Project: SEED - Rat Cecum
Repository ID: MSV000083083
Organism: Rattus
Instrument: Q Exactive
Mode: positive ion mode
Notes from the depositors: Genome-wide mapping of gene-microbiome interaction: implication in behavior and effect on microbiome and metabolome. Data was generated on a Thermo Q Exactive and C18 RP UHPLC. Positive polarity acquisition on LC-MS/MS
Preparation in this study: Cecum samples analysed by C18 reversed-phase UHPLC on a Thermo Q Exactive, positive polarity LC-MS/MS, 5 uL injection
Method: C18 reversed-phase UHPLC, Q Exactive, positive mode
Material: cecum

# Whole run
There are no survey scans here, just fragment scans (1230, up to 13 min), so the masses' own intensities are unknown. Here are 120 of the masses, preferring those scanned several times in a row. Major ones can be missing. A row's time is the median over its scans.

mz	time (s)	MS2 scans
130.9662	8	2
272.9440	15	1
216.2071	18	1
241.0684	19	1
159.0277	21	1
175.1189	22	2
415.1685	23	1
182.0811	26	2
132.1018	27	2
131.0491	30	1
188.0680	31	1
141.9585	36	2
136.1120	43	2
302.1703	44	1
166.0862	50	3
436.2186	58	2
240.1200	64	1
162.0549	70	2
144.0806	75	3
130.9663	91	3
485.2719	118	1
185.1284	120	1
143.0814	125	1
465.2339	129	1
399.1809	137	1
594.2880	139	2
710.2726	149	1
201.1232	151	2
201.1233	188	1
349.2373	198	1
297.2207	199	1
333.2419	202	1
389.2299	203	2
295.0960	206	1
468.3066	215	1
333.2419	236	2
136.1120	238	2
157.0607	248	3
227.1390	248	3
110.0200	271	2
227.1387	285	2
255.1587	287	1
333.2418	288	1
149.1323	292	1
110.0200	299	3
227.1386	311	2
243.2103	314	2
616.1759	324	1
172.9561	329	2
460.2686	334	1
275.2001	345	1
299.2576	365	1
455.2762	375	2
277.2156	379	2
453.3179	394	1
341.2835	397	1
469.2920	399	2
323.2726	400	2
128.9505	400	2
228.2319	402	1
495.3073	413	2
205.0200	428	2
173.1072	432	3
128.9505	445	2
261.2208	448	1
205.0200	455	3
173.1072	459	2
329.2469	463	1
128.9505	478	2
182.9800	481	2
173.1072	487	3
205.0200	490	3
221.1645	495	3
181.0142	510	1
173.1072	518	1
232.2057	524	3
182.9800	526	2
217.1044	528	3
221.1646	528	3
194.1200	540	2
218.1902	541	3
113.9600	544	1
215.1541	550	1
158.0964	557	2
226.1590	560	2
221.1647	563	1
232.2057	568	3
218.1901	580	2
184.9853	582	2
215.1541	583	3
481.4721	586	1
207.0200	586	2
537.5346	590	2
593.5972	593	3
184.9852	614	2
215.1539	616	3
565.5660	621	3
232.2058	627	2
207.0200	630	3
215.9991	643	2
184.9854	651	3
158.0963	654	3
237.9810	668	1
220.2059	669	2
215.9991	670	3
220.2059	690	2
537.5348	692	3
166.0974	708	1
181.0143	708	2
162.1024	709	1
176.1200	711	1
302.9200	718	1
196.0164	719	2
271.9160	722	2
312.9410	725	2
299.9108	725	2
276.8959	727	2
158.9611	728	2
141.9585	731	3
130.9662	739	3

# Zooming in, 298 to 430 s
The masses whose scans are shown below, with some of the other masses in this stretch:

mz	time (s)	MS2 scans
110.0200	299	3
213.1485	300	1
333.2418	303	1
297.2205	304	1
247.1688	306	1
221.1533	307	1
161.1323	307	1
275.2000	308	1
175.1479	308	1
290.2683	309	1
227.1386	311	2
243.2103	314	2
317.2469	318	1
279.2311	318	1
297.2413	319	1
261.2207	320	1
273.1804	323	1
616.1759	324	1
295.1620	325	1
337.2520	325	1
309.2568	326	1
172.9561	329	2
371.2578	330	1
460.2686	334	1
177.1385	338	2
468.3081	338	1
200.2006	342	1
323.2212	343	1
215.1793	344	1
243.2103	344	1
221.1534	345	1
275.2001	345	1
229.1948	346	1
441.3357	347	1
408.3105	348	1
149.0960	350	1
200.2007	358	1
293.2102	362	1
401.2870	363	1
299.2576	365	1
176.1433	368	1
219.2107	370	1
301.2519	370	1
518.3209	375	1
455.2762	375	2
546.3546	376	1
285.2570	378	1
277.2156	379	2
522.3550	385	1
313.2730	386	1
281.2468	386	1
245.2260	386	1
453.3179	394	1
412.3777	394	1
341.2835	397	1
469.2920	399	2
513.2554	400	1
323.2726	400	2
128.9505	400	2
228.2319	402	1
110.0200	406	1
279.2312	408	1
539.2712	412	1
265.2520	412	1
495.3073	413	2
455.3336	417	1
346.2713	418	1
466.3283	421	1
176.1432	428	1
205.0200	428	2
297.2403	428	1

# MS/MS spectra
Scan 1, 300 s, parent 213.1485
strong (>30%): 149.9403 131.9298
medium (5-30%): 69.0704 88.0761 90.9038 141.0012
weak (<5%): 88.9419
Ion formula probably C12H21O3+. This ion alone may not settle the call. Much of the strong signal is not assigned to this ion.

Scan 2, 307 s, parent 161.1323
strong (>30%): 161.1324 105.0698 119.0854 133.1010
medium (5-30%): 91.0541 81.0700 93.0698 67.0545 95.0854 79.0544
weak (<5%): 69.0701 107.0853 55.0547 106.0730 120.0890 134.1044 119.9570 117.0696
Ion formula C12H17+; adduct and structure open.
Assigned peaks:
  m/z 161.1324 C12H17+ precursor
  m/z 133.1010 C10H13+
  m/z 119.0854 C9H11+
  m/z 107.0853 C8H11+
  m/z 105.0698 C8H9+
  m/z 95.0854 C7H11+
  m/z 93.0698 C7H9+
  m/z 91.0541 C7H7+
  m/z 81.0700 C6H9+
  m/z 79.0544 C6H7+
  m/z 69.0701 C5H9+
  m/z 67.0545 C5H7+
  m/z 55.0547 C4H7+

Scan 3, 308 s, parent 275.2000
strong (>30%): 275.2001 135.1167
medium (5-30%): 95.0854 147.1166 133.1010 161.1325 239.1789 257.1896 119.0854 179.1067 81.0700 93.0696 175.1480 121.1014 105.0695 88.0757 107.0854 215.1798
Ion formula C18H27O2+; adduct and structure open.
Assigned peaks:
  m/z 275.2001 C18H27O2+ precursor
  m/z 257.1896 C18H25O+
  m/z 239.1789 C18H23+
  m/z 215.1798 C16H23+
  m/z 179.1067 C11H15O2+
  m/z 175.1480 C13H19+
  m/z 161.1325 C12H17+
  m/z 147.1166 C11H15+
  m/z 135.1167 C10H15+
  m/z 133.1010 C10H13+
  m/z 121.1014 C9H13+
  m/z 119.0854 C9H11+
  m/z 107.0854 C8H11+
  m/z 105.0695 C8H9+
  m/z 95.0854 C7H11+
  m/z 93.0696 C7H9+
  m/z 81.0700 C6H9+

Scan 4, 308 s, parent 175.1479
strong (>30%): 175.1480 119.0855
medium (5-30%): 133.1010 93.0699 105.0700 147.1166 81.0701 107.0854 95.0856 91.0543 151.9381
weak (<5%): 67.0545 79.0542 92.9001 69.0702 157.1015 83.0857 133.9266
Ion formula C13H19+; adduct and structure open.
Assigned peaks:
  m/z 175.1480 C13H19+ precursor
  m/z 147.1166 C11H15+
  m/z 133.1010 C10H13+
  m/z 119.0855 C9H11+
  m/z 107.0854 C8H11+
  m/z 105.0700 C8H9+
  m/z 95.0856 C7H11+
  m/z 93.0699 C7H9+
  m/z 91.0543 C7H7+
  m/z 83.0857 C6H11+
  m/z 81.0701 C6H9+
  m/z 79.0542 C6H7+
  m/z 69.0702 C5H9+
  m/z 67.0545 C5H7+

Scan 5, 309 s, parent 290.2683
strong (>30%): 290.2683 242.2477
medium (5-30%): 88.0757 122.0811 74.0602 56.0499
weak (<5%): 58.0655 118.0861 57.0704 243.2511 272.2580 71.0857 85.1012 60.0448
Ion formula C16H36NO3+; adduct and structure open. Class: Organonitrogen compounds.
Assigned peaks:
  m/z 290.2683 C16H36NO3+ precursor
  m/z 242.2477 C15H32NO+
  m/z 122.0811 C4H12NO3+
  m/z 118.0861 C5H12NO2+
  m/z 88.0757 C4H10NO+
  m/z 74.0602 C3H8NO+
  m/z 58.0655 C3H8N+
  m/z 57.0704 C4H9+
  m/z 56.0499 C3H6N+

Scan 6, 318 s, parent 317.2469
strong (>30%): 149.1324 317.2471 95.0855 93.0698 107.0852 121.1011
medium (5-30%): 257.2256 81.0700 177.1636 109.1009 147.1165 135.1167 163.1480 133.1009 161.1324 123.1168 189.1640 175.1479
Ion formula C21H33O2+; adduct and structure open.
Assigned peaks:
  m/z 317.2471 C21H33O2+ precursor
  m/z 257.2256 C19H29+
  m/z 189.1640 C14H21+
  m/z 177.1636 C13H21+
  m/z 175.1479 C13H19+
  m/z 163.1480 C12H19+
  m/z 161.1324 C12H17+
  m/z 149.1324 C11H17+
  m/z 147.1165 C11H15+
  m/z 135.1167 C10H15+
  m/z 133.1009 C10H13+
  m/z 123.1168 C9H15+
  m/z 121.1011 C9H13+
  m/z 109.1009 C8H13+
  m/z 107.0852 C8H11+
  m/z 95.0855 C7H11+
  m/z 93.0698 C7H9+
  m/z 81.0700 C6H9+

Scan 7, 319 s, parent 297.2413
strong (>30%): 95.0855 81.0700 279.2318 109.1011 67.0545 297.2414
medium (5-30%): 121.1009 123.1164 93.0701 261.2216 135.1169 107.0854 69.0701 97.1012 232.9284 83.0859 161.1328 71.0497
Ion formula C18H33O3+; adduct and structure open.
Assigned peaks:
  m/z 297.2414 C18H33O3+ precursor
  m/z 279.2318 C18H31O2+
  m/z 261.2216 C18H29O+
  m/z 161.1328 C12H17+
  m/z 135.1169 C10H15+
  m/z 123.1164 C9H15+
  m/z 121.1009 C9H13+
  m/z 109.1011 C8H13+
  m/z 107.0854 C8H11+
  m/z 97.1012 C7H13+
  m/z 95.0855 C7H11+
  m/z 93.0701 C7H9+
  m/z 83.0859 C6H11+
  m/z 81.0700 C6H9+
  m/z 71.0497 C4H7O+
  m/z 69.0701 C5H9+
  m/z 67.0545 C5H7+

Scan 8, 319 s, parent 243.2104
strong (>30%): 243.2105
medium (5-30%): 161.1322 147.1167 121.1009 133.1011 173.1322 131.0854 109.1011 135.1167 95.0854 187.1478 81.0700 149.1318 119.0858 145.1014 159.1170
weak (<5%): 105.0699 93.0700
Ion formula C18H27+; adduct and structure open.
Assigned peaks:
  m/z 243.2105 C18H27+ precursor
  m/z 187.1478 C14H19+
  m/z 173.1322 C13H17+
  m/z 161.1322 C12H17+
  m/z 159.1170 C12H15+
  m/z 149.1318 C11H17+
  m/z 147.1167 C11H15+
  m/z 145.1014 C11H13+
  m/z 135.1167 C10H15+
  m/z 133.1011 C10H13+
  m/z 131.0854 C10H11+
  m/z 121.1009 C9H13+
  m/z 119.0858 C9H11+
  m/z 109.1011 C8H13+
  m/z 105.0699 C8H9+
  m/z 95.0854 C7H11+
  m/z 93.0700 C7H9+
  m/z 81.0700 C6H9+

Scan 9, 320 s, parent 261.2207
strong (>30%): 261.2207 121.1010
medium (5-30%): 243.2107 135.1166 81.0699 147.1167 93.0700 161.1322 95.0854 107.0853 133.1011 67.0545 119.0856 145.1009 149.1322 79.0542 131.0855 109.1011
Ion formula C18H29O+; adduct and structure open.
Assigned peaks:
  m/z 261.2207 C18H29O+ precursor
  m/z 243.2107 C18H27+
  m/z 161.1322 C12H17+
  m/z 149.1322 C11H17+
  m/z 147.1167 C11H15+
  m/z 145.1009 C11H13+
  m/z 135.1166 C10H15+
  m/z 133.1011 C10H13+
  m/z 131.0855 C10H11+
  m/z 121.1010 C9H13+
  m/z 119.0856 C9H11+
  m/z 109.1011 C8H13+
  m/z 107.0853 C8H11+
  m/z 95.0854 C7H11+
  m/z 93.0700 C7H9+
  m/z 81.0699 C6H9+
  m/z 79.0542 C6H7+
  m/z 67.0545 C5H7+

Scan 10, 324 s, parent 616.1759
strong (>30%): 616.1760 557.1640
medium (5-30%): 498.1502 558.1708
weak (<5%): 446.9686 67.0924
Candidate ion formulas, none certain: C28H30N3O13+, score 0.11.

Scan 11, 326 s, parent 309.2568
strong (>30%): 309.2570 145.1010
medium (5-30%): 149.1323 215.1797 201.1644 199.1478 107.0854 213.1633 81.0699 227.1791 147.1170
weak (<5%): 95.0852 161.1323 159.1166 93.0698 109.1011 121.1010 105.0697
Ion formula C23H33+; adduct and structure open. May be an in-source fragment.
Assigned peaks:
  m/z 309.2570 C23H33+ precursor
  m/z 227.1791 C17H23+
  m/z 215.1797 C16H23+
  m/z 213.1633 C16H21+
  m/z 201.1644 C15H21+
  m/z 199.1478 C15H19+
  m/z 161.1323 C12H17+
  m/z 159.1166 C12H15+
  m/z 149.1323 C11H17+
  m/z 147.1170 C11H15+
  m/z 145.1010 C11H13+
  m/z 121.1010 C9H13+
  m/z 109.1011 C8H13+
  m/z 107.0854 C8H11+
  m/z 105.0697 C8H9+
  m/z 95.0852 C7H11+
  m/z 93.0698 C7H9+
  m/z 81.0699 C6H9+

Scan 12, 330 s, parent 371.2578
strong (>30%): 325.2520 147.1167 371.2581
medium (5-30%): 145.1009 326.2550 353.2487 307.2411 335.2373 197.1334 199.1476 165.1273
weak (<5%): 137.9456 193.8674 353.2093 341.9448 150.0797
Ion formula C24H35O3+; adduct and structure open.
Assigned peaks:
  m/z 371.2581 C24H35O3+ precursor
  m/z 353.2487 C24H33O2+
  m/z 335.2373 C24H31O+
  m/z 325.2520 C23H33O+
  m/z 307.2411 C23H31+
  m/z 199.1476 C15H19+
  m/z 165.1273 C11H17O+
  m/z 147.1167 C11H15+
  m/z 145.1009 C11H13+

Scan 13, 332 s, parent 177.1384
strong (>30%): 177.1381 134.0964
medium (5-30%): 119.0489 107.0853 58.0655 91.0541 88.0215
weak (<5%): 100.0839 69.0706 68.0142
Ion formula C11H17N2+; adduct and structure open.
Possible structures for C11H16N2 [M+H]+ (probability):
  1-methyl-3-phenylpiperazine, CN1CCNC(c2ccccc2)C1 (0.15)
  1-(3-Methylphenyl)piperazine, Cc1cccc(N2CCNCC2)c1 (0.10)
  1-(4-methylphenyl)piperazine, Cc1ccc(N2CCNCC2)cc1 (0.03)
  something else (0.72)
Assigned peaks:
  m/z 177.1381 C11H17N2+ precursor
  m/z 134.0964 C9H12N+
  m/z 107.0853 C8H11+
  m/z 91.0541 C7H7+
  m/z 69.0706 C5H9+
  m/z 58.0655 C3H8N+

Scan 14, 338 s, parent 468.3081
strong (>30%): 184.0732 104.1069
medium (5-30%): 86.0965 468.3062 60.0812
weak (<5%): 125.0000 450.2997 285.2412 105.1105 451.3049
Level 3: LPC 14:0 | C22H46NO7P | [M+H]+.
Assigned peaks:
  m/z 468.3062 C22H47NO7P+ precursor
  m/z 184.0732 C5H15NO4P+
  m/z 125.0000 C2H6O4P+
  m/z 104.1069 C5H14NO+
  m/z 86.0965 C5H12N+
  m/z 60.0812 C3H10N+

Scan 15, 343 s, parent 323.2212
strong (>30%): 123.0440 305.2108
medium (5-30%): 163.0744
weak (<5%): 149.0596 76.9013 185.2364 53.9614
C19H31O4+; most likely C19H30O4 as [M+H]+. No structure assigned.
Possible structures for C19H30O4 [M+H]+ (probability):
  O=C(O)CCCCCCCCCCCCc1cc(O)cc(O)c1 (in silico) (0.17)
  something else (0.83)
Assigned peaks:
  m/z 305.2108 C19H29O3+
  m/z 163.0744 C10H11O2+
  m/z 149.0596 C9H9O2+
  m/z 123.0440 C7H7O2+

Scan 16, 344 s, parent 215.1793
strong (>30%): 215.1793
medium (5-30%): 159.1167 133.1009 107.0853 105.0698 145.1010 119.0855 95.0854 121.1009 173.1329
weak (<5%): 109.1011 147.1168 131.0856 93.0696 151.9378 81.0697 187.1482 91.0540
Ion formula C16H23+; adduct and structure open.
Assigned peaks:
  m/z 215.1793 C16H23+ precursor
  m/z 187.1482 C14H19+
  m/z 173.1329 C13H17+
  m/z 159.1167 C12H15+
  m/z 147.1168 C11H15+
  m/z 145.1010 C11H13+
  m/z 133.1009 C10H13+
  m/z 131.0856 C10H11+
  m/z 121.1009 C9H13+
  m/z 119.0855 C9H11+
  m/z 109.1011 C8H13+
  m/z 107.0853 C8H11+
  m/z 105.0698 C8H9+
  m/z 95.0854 C7H11+
  m/z 93.0696 C7H9+
  m/z 91.0540 C7H7+
  m/z 81.0697 C6H9+

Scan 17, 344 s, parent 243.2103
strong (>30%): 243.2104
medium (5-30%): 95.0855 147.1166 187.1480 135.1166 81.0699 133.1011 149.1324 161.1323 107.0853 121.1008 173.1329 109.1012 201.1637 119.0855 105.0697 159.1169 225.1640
Ion formula C18H27+; adduct and structure open.
Assigned peaks:
  m/z 243.2104 C18H27+ precursor
  m/z 201.1637 C15H21+
  m/z 187.1480 C14H19+
  m/z 173.1329 C13H17+
  m/z 161.1323 C12H17+
  m/z 159.1169 C12H15+
  m/z 149.1324 C11H17+
  m/z 147.1166 C11H15+
  m/z 135.1166 C10H15+
  m/z 133.1011 C10H13+
  m/z 121.1008 C9H13+
  m/z 119.0855 C9H11+
  m/z 109.1012 C8H13+
  m/z 107.0853 C8H11+
  m/z 105.0697 C8H9+
  m/z 95.0855 C7H11+
  m/z 81.0699 C6H9+

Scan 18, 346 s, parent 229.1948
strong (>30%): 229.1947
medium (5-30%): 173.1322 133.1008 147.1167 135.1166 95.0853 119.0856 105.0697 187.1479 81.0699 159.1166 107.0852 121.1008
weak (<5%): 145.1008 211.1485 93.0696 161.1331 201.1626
Ion formula C17H25+; adduct and structure open.
Assigned peaks:
  m/z 229.1947 C17H25+ precursor
  m/z 201.1626 C15H21+
  m/z 187.1479 C14H19+
  m/z 173.1322 C13H17+
  m/z 161.1331 C12H17+
  m/z 159.1166 C12H15+
  m/z 147.1167 C11H15+
  m/z 145.1008 C11H13+
  m/z 135.1166 C10H15+
  m/z 133.1008 C10H13+
  m/z 121.1008 C9H13+
  m/z 119.0856 C9H11+
  m/z 107.0852 C8H11+
  m/z 105.0697 C8H9+
  m/z 95.0853 C7H11+
  m/z 93.0696 C7H9+
  m/z 81.0699 C6H9+

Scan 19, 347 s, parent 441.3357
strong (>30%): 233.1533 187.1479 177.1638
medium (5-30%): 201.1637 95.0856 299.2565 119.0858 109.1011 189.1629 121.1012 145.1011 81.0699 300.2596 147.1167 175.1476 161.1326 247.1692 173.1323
Ion formula C29H45O3+; adduct and structure open.
Assigned peaks:
  m/z 299.2565 C18H35O3+
  m/z 247.1692 C16H23O2+
  m/z 233.1533 C15H21O2+
  m/z 201.1637 C15H21+
  m/z 189.1629 C14H21+
  m/z 187.1479 C14H19+
  m/z 177.1638 C13H21+
  m/z 175.1476 C13H19+
  m/z 173.1323 C13H17+
  m/z 161.1326 C12H17+
  m/z 147.1167 C11H15+
  m/z 145.1011 C11H13+
  m/z 121.1012 C9H13+
  m/z 119.0858 C9H11+
  m/z 109.1011 C8H13+
  m/z 95.0856 C7H11+
  m/z 81.0699 C6H9+

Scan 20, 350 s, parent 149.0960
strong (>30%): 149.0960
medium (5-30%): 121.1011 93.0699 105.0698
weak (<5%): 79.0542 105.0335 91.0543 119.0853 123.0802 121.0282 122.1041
Ion formula C10H13O+; adduct and structure open.
Assigned peaks:
  m/z 149.0960 C10H13O+ precursor
  m/z 123.0802 C8H11O+
  m/z 121.1011 C9H13+
  m/z 119.0853 C9H11+
  m/z 105.0698 C8H9+
  m/z 105.0335 C7H5O+
  m/z 93.0699 C7H9+
  m/z 91.0543 C7H7+
  m/z 79.0542 C6H7+

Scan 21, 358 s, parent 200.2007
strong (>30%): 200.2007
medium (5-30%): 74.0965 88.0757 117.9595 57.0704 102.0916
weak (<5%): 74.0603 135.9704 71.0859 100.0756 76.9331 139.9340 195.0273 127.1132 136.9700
C12H26NO+; most likely C12H25NO as [M+H]+. No structure assigned. Class: Fatty Acyls.
Possible structures for C12H25NO [M+H]+ (probability):
  N,N-diethyloctanamide, CCCCCCCC(=O)N(CC)CC (0.09)
  Dodecanamide, CCCCCCCCCCCC(N)=O (0.07)
  something else (0.84)
Assigned peaks:
  m/z 200.2007 C12H26NO+ precursor
  m/z 102.0916 C5H12NO+
  m/z 100.0756 C5H10NO+
  m/z 88.0757 C4H10NO+
  m/z 74.0965 C4H12N+
  m/z 74.0603 C3H8NO+
  m/z 71.0859 C5H11+
  m/z 57.0704 C4H9+

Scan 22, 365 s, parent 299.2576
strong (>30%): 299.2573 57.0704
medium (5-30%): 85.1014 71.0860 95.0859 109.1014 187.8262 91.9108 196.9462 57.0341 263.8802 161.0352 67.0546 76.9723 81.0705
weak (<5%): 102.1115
Ion formula C18H35O3+; adduct and structure open.
Assigned peaks:
  m/z 299.2573 C18H35O3+ precursor
  m/z 109.1014 C8H13+
  m/z 95.0859 C7H11+
  m/z 85.1014 C6H13+
  m/z 81.0705 C6H9+
  m/z 71.0860 C5H11+
  m/z 67.0546 C5H7+
  m/z 57.0704 C4H9+
  m/z 57.0341 C3H5O+

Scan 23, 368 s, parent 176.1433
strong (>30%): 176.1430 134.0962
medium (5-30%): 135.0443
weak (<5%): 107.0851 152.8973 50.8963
Ion formula C12H18N+; adduct and structure open.
Assigned peaks:
  m/z 176.1430 C12H18N+ precursor
  m/z 134.0962 C9H12N+
  m/z 107.0851 C8H11+

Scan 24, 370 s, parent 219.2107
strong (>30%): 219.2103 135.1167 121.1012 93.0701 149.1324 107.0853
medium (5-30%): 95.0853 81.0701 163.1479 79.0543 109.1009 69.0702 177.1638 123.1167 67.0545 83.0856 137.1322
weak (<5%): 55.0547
Ion formula C16H27+; adduct and structure open.
Assigned peaks:
  m/z 219.2103 C16H27+ precursor
  m/z 177.1638 C13H21+
  m/z 163.1479 C12H19+
  m/z 149.1324 C11H17+
  m/z 137.1322 C10H17+
  m/z 135.1167 C10H15+
  m/z 123.1167 C9H15+
  m/z 121.1012 C9H13+
  m/z 109.1009 C8H13+
  m/z 107.0853 C8H11+
  m/z 95.0853 C7H11+
  m/z 93.0701 C7H9+
  m/z 83.0856 C6H11+
  m/z 81.0701 C6H9+
  m/z 79.0543 C6H7+
  m/z 69.0702 C5H9+
  m/z 67.0545 C5H7+
  m/z 55.0547 C4H7+

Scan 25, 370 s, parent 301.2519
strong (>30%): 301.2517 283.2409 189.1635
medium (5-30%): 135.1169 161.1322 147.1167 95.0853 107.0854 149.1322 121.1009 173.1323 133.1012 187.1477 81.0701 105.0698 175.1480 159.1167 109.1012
Ion formula C21H33O+; adduct and structure open. Class: Steroids and steroid derivatives.
Assigned peaks:
  m/z 301.2517 C21H33O+ precursor
  m/z 283.2409 C21H31+
  m/z 189.1635 C14H21+
  m/z 187.1477 C14H19+
  m/z 175.1480 C13H19+
  m/z 173.1323 C13H17+
  m/z 161.1322 C12H17+
  m/z 159.1167 C12H15+
  m/z 149.1322 C11H17+
  m/z 147.1167 C11H15+
  m/z 135.1169 C10H15+
  m/z 133.1012 C10H13+
  m/z 121.1009 C9H13+
  m/z 109.1012 C8H13+
  m/z 107.0854 C8H11+
  m/z 105.0698 C8H9+
  m/z 95.0853 C7H11+
  m/z 81.0701 C6H9+

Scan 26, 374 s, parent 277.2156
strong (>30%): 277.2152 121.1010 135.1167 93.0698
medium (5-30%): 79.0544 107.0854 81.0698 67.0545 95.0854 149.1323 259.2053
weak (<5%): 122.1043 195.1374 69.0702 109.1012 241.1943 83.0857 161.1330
Ion formula C18H29O2+; adduct and structure open. Class: Fatty Acyls.
Assigned peaks:
  m/z 277.2152 C18H29O2+ precursor
  m/z 259.2053 C18H27O+
  m/z 241.1943 C18H25+
  m/z 195.1374 C12H19O2+
  m/z 149.1323 C11H17+
  m/z 135.1167 C10H15+
  m/z 121.1010 C9H13+
  m/z 109.1012 C8H13+
  m/z 107.0854 C8H11+
  m/z 95.0854 C7H11+
  m/z 93.0698 C7H9+
  m/z 81.0698 C6H9+
  m/z 79.0544 C6H7+
  m/z 69.0702 C5H9+
  m/z 67.0545 C5H7+

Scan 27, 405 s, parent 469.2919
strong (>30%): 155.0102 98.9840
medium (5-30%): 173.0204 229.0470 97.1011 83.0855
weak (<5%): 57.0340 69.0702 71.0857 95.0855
[M+H]+ of LPG O-16:1, C22H45O8P.
Assigned peaks:
  m/z 229.0470 C6H14O7P+
  m/z 173.0204 C3H10O6P+
  m/z 155.0102 C3H8O5P+
  m/z 98.9840 H4O4P+
  m/z 97.1011 C7H13+
  m/z 83.0855 C6H11+

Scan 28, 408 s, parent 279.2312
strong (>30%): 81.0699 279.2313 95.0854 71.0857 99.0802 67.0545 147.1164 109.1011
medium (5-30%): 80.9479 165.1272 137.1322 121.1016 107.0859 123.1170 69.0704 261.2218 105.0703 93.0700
Ion formula C18H31O2+; adduct and structure open. Class: Fatty Acyls. May be an in-source fragment.
Assigned peaks:
  m/z 279.2313 C18H31O2+ precursor
  m/z 261.2218 C18H29O+
  m/z 165.1272 C11H17O+
  m/z 147.1164 C11H15+
  m/z 137.1322 C10H17+
  m/z 123.1170 C9H15+
  m/z 121.1016 C9H13+
  m/z 109.1011 C8H13+
  m/z 107.0859 C8H11+
  m/z 105.0703 C8H9+
  m/z 99.0802 C6H11O+
  m/z 95.0854 C7H11+
  m/z 93.0700 C7H9+
  m/z 81.0699 C6H9+
  m/z 71.0857 C5H11+
  m/z 69.0704 C5H9+
  m/z 67.0545 C5H7+

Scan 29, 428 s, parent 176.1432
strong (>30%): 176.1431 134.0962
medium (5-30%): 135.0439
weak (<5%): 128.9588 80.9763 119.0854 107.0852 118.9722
Ion formula C12H18N+; adduct and structure open.
Assigned peaks:
  m/z 176.1431 C12H18N+ precursor
  m/z 134.0962 C9H12N+
  m/z 119.0854 C9H11+
  m/z 107.0852 C8H11+

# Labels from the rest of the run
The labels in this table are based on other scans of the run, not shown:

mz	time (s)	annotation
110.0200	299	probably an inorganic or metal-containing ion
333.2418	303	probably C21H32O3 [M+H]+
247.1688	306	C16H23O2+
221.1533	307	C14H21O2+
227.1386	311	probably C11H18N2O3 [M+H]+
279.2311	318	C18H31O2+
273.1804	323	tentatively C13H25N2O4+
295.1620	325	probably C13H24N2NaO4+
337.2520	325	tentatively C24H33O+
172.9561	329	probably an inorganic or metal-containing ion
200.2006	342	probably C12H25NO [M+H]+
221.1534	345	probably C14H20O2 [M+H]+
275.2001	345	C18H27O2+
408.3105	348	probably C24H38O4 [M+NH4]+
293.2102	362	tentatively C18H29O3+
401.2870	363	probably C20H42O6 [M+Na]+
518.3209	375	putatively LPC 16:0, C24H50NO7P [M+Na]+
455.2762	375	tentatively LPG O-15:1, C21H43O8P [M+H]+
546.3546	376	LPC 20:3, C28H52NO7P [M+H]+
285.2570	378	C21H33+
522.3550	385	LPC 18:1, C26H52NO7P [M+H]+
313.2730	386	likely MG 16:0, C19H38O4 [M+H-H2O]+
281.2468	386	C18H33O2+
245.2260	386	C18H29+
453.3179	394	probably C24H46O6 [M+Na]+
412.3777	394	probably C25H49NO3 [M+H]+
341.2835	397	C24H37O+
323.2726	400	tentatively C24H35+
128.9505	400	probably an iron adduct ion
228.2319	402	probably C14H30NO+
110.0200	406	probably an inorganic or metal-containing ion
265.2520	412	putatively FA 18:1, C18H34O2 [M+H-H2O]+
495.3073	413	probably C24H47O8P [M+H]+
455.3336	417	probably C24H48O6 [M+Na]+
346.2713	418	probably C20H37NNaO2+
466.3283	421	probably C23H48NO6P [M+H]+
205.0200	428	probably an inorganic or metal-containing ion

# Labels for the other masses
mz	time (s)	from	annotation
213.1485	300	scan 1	tentatively C12H21O3+ (the spectrum may be mixed)
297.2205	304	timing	probably [M+H-2H2O]+ of the molecule that gives 333.2418 (C21H32O3)
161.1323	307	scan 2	C12H17+
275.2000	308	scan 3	C18H27O2+
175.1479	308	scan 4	C13H19+
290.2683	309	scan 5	C16H36NO3+
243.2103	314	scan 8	C18H27+
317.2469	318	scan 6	C21H33O2+
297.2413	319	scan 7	C18H33O3+
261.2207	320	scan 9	C18H29O+
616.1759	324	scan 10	unassigned
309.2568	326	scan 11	probably C23H33+
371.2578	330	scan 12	C24H35O3+
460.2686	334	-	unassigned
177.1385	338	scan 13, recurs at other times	C11H17N2+ (perhaps background, or a peak's tail)
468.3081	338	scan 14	LPC 14:0, C22H46NO7P [M+H]+
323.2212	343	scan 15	probably C19H30O4 [M+H]+
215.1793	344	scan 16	C16H23+
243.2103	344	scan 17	C18H27+
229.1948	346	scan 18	C17H25+
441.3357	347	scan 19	C29H45O3+
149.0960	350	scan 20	C10H13O+
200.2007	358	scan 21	probably C12H25NO [M+H]+
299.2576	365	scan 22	C18H35O3+
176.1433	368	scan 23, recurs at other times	C12H18N+ (perhaps background, or a peak's tail)
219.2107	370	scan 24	C16H27+
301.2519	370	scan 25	C21H33O+
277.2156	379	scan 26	C18H29O2+
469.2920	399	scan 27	LPG O-16:1, C22H45O8P [M+H]+
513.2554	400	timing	probably [M+2Na-H]+ of the molecule that gives 469.2920 (LPG O-16:1)
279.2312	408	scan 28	C18H31O2+
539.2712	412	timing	probably [M+2Na-H]+ of the molecule that gives 495.3073 (C24H47O8P)
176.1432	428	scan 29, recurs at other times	C12H18N+ (perhaps background, or a peak's tail)
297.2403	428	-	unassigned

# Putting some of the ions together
- At 303 s, 2 masses probably come from one molecule, C21H32O3: 333.2418 [M+H]+ and 297.2205 [M+H-2H2O]+.
- At 399 s, 2 masses probably come from one molecule, LPG O-16:1 (C22H45O8P): 469.2920 [M+H]+ and 513.2554 [M+2Na-H]+.
- At 413 s, 2 masses probably come from one molecule, C24H47O8P: 495.3073 [M+H]+ and 539.2712 [M+2Na-H]+.